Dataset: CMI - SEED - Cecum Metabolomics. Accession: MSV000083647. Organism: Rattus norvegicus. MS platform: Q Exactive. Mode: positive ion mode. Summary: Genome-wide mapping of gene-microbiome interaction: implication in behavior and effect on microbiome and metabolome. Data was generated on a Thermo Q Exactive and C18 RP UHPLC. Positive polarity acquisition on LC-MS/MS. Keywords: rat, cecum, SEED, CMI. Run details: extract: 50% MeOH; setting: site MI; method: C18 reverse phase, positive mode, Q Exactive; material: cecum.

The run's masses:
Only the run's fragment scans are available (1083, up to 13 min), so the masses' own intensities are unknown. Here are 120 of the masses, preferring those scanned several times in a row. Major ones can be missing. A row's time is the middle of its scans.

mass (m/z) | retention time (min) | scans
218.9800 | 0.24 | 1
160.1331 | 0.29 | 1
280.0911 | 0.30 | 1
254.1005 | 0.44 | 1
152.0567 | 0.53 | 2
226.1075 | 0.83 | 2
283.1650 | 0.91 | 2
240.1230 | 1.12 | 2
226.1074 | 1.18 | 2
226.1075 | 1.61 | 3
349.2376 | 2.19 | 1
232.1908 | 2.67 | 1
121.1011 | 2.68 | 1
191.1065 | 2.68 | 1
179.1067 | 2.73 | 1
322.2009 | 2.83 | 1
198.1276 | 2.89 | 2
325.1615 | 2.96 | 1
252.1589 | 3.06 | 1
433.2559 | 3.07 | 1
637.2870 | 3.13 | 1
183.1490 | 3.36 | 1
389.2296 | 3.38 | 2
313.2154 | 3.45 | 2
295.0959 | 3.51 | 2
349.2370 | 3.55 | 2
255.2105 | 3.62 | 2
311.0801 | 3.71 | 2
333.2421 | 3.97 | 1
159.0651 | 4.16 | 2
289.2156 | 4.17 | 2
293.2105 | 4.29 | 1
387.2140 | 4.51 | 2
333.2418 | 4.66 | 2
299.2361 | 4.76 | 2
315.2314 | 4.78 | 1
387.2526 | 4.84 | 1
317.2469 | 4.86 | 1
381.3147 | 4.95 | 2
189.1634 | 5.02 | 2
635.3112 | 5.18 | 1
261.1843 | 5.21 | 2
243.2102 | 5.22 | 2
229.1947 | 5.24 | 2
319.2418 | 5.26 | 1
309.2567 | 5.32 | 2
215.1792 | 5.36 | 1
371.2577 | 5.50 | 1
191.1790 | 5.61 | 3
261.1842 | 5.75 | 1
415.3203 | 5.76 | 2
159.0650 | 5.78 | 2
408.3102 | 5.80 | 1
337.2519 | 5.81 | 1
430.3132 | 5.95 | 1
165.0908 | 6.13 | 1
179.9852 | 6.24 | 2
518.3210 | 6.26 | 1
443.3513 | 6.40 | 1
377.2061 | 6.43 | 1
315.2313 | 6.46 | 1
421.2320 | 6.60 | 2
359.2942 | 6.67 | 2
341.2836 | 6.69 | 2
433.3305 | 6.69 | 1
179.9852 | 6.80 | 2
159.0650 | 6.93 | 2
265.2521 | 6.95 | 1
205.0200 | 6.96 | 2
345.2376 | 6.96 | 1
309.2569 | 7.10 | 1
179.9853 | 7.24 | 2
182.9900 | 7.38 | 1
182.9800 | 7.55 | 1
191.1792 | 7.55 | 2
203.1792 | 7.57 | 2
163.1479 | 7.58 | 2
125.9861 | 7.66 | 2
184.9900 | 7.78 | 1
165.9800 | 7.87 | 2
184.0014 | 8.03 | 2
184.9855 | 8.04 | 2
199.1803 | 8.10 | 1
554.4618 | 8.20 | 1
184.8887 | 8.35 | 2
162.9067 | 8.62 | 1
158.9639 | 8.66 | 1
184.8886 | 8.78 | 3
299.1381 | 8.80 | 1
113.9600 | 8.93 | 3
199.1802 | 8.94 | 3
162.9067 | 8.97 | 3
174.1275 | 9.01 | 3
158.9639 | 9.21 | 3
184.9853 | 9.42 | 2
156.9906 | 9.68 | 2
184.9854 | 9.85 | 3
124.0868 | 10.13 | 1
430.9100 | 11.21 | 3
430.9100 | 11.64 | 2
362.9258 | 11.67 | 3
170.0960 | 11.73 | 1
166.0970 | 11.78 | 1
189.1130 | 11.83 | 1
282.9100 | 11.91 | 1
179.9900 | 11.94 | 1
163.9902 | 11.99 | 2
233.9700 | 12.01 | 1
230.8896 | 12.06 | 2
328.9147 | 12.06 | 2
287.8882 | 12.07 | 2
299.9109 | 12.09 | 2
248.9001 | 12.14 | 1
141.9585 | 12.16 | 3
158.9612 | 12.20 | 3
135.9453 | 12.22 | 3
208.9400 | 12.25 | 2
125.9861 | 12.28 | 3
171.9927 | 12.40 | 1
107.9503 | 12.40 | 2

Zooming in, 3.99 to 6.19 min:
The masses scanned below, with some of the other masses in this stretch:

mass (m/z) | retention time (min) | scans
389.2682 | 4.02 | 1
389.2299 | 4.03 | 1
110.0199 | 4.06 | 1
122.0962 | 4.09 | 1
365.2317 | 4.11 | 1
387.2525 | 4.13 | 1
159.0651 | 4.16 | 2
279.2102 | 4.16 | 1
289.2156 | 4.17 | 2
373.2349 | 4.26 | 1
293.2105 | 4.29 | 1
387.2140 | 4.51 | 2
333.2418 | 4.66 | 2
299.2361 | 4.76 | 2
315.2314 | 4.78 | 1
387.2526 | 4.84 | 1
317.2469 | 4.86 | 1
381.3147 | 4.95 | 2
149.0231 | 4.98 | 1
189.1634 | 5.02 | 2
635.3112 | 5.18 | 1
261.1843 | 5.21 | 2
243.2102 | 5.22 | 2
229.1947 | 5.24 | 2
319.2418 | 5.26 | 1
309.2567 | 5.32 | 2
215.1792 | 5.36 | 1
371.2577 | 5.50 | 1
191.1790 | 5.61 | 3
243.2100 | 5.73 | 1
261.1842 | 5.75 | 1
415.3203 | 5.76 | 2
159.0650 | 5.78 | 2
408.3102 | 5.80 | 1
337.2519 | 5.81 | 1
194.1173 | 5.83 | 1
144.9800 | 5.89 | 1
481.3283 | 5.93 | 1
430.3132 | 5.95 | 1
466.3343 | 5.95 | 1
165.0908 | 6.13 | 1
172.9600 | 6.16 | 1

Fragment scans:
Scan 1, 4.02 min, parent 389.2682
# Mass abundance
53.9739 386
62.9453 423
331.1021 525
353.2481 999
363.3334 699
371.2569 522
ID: Composition C24H37O4+; not identified further.

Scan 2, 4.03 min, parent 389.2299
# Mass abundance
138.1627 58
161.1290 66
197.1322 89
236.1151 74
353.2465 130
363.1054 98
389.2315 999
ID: Ion formula probably C21H34NaO5+. This scan alone may not settle the call.

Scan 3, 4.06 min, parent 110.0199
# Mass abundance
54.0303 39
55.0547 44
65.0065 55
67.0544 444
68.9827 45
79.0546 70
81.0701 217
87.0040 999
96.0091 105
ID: No formula scored well. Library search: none.

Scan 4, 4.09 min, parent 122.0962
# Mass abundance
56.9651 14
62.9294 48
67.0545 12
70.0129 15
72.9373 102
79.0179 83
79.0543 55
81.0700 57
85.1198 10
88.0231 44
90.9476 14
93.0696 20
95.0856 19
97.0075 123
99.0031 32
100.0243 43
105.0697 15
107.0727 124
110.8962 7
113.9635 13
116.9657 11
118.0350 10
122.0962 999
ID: Composition C8H12N+; not identified further. This scan alone may not settle the call.

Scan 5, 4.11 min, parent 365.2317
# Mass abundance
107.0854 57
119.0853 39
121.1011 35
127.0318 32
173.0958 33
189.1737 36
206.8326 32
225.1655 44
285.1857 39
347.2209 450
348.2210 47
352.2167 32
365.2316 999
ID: Ion formula probably C21H33O5+. This scan alone may not settle the call.
Fragment ions:
- 107.0854 C8H11+
- 119.0853 C9H11+
- 121.1011 C9H13+
- 173.0958 C12H13O+
- 347.2209 C21H31O4+ (H2O lost)
- 365.2316 C21H33O5+ (precursor)

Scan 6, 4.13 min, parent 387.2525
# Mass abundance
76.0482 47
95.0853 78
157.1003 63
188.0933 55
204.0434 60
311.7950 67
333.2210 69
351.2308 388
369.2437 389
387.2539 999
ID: Composition C24H35O4+; not identified further.

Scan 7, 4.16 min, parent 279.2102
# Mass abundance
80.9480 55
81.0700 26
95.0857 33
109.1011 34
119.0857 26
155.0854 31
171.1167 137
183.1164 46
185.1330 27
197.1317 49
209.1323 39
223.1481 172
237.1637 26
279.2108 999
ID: Ion formula probably C21H27+.
Fragment ions:
- 81.0700 C6H9+
- 95.0857 C7H11+
- 109.1011 C8H13+
- 119.0857 C9H11+
- 155.0854 C12H11+
- 171.1167 C13H15+
- 183.1164 C14H15+ (C7H12 lost)
- 185.1330 C14H17+ (C7H10 lost)
- 197.1317 C15H17+ (C6H10 lost)
- 209.1323 C16H17+ (C5H10 lost)
- 223.1481 C17H19+ (C4H8 lost)
- 237.1637 C18H21+ (C3H6 lost)
- 279.2108 C21H27+ (precursor)

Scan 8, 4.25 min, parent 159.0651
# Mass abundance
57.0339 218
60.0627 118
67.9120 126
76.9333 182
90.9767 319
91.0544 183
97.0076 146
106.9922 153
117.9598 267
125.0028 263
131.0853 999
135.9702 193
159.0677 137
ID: Ion formula probably C7H11O4+. This scan alone may not settle the call.

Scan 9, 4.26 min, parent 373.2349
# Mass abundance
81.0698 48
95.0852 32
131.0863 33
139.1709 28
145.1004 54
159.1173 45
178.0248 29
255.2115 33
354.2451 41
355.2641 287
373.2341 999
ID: Ion formula probably C21H34NaO4+. This scan alone may not settle the call.

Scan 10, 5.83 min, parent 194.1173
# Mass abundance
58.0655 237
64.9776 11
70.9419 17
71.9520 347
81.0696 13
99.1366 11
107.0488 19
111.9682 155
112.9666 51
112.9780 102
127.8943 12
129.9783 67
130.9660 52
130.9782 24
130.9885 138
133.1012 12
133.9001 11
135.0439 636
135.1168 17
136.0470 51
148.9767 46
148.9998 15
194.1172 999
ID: C11H16NO2+; most likely C11H16NO2 as [M]+. No structure assigned.
Fragment ions:
- 58.0655 C3H8N+
- 135.0439 C8H7O2+ (C3H9N lost)
- 194.1172 C11H16NO2+ (precursor)
Candidates for C11H16NO2 [M]+, with the chance of each:
- (4-carboxyphenyl)methyl-trimethylazanium, C[N+](C)(C)Cc1ccc(C(=O)O)cc1 (48%)
- (3-carboxyphenyl)methyl-trimethylazanium, C[N+](C)(C)Cc1cccc(C(=O)O)c1 (3%)
- something else (49%)

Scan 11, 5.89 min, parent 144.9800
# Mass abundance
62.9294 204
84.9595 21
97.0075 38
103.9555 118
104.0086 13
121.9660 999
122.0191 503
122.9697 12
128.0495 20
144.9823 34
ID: Likely inorganic or metal-containing ion.

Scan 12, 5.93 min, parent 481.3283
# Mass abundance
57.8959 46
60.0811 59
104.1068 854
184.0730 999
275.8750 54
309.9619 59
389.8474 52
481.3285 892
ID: Fragments with one fitting formula: 104.1068 C5H14NO+, 60.0811 C3H10N+. No formula scored well. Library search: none.

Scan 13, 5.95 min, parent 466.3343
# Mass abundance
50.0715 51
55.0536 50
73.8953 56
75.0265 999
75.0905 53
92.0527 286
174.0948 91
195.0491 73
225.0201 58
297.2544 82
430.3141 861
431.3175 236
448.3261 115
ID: [M+H]+ of C27H47NO3S; a weak lead is CSCCNC(=O)CCC(C)C1CCC2C3CCC4CC(O)CCC4(C)C3CC(O)C12C or something close to it.
Fragment ions:
- 55.0536 C4H7+
- 75.0265 C3H7S+
- 92.0527 C3H10NS+
- 174.0948 C8H16NOS+
- 430.3141 C27H44NOS+ (2 H2O lost)
Candidates for C27H47NO3S [M+H]+, with the chance of each:
- CSCCNC(=O)CCC(C)C1CCC2C3CCC4CC(O)CCC4(C)C3CC(O)C12C (43%)
- CSCCNC(=O)CCC(C)C1CCC2C3C(O)CC4CC(O)CCC4(C)C3CCC12C (19%)
- something else (38%)

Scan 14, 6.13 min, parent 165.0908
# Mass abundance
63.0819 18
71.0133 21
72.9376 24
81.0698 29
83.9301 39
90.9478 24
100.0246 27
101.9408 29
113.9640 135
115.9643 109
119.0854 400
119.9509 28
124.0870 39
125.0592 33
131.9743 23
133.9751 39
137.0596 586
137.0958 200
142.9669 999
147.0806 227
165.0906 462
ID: C10H13O2+; most likely C10H12O2 as [M+H]+. No structure assigned.
Fragment ions:
- 119.0854 C9H11+ (CH2O2 lost)
- 137.0596 C8H9O2+ (C2H4 lost)
- 137.0958 C9H13O+ (CO lost)
- 147.0806 C10H11O+ (H2O lost)
- 165.0906 C10H13O2+ (precursor)
Candidates for C10H12O2 [M+H]+, with the chance of each:
- Thymoquinone, CC1=CC(=O)C(C(C)C)=CC1=O (26%)
- 3-methyl-6-propan-2-ylcyclohexa-3,5-diene-1,2-dione, CC1=CC=C(C(C)C)C(=O)C1=O (9%)
- 2-methyl-6-propan-2-ylcyclohexa-2,5-diene-1,4-dione, CC1=CC(=O)C=C(C(C)C)C1=O (7%)
- 2-ethylidene-4-propan-2-ylcyclopent-4-ene-1,3-dione, CC=C1C(=O)C=C(C(C)C)C1=O (5%)
- 2,6-dimethyl-2,3-dihydro-1-benzofuran-4-ol, Cc1cc(O)c2c(c1)OC(C)C2 (4%)
- something else (49%)

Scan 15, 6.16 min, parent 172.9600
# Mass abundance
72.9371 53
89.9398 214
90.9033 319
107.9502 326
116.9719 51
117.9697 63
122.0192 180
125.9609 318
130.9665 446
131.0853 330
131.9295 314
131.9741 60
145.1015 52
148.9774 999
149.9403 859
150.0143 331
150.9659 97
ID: Likely inorganic or metal-containing ion.

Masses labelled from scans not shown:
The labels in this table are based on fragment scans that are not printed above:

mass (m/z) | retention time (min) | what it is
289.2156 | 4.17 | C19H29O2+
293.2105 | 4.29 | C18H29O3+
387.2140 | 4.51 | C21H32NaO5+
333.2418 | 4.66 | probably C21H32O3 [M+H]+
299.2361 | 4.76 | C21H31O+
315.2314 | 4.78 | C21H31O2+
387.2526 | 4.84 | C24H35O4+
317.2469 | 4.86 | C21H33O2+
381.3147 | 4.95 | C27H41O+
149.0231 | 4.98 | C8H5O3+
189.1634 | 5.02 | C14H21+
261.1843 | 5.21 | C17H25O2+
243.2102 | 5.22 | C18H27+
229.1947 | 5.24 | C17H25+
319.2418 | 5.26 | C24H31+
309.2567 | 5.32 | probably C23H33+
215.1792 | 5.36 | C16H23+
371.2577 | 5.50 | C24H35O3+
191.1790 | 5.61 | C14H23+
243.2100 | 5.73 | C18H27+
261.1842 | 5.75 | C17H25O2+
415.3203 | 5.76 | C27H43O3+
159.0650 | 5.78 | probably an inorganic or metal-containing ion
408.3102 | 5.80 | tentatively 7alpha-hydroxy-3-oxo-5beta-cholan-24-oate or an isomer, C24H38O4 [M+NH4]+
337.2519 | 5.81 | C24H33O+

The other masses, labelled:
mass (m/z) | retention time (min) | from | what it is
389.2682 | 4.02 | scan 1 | probably C24H37O4+
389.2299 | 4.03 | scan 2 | tentatively C21H34NaO5+
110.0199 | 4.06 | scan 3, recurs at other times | not assigned (perhaps background, or a peak's tail)
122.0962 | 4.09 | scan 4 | probably C8H12N+
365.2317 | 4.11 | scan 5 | tentatively C21H33O5+
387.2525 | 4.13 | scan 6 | probably C24H35O4+
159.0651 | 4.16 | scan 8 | tentatively C7H11O4+
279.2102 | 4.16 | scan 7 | tentatively C21H27+
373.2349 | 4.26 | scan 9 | tentatively C21H34NaO4+
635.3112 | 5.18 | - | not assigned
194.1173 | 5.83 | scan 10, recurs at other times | probably C11H16NO2 [M]+ (perhaps background, or a peak's tail)
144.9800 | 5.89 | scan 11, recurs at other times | probably an inorganic or metal-containing ion (perhaps background, or a peak's tail)
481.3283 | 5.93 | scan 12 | not assigned
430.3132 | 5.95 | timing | probably [M+H-2H2O]+ of the molecule that gives 466.3343 (C27H47NO3S)
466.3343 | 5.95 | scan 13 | tentatively CSCCNC(=O)CCC(C)C1CCC2C3CCC4CC(O)CCC4(C)C3CC(O)C12C or an isomer, C27H47NO3S [M+H]+
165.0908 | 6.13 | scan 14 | probably C10H12O2 [M+H]+
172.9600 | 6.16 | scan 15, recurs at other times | probably an inorganic or metal-containing ion (perhaps background, or a peak's tail)

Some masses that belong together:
- At 5.95 min, 2 masses probably come from one molecule, tentatively CSCCNC(=O)CCC(C)C1CCC2C3CCC4CC(O)CCC4(C)C3CC(O)C12C or an isomer (C27H47NO3S): 466.3343 [M+H]+ and 430.3132 [M+H-2H2O]+.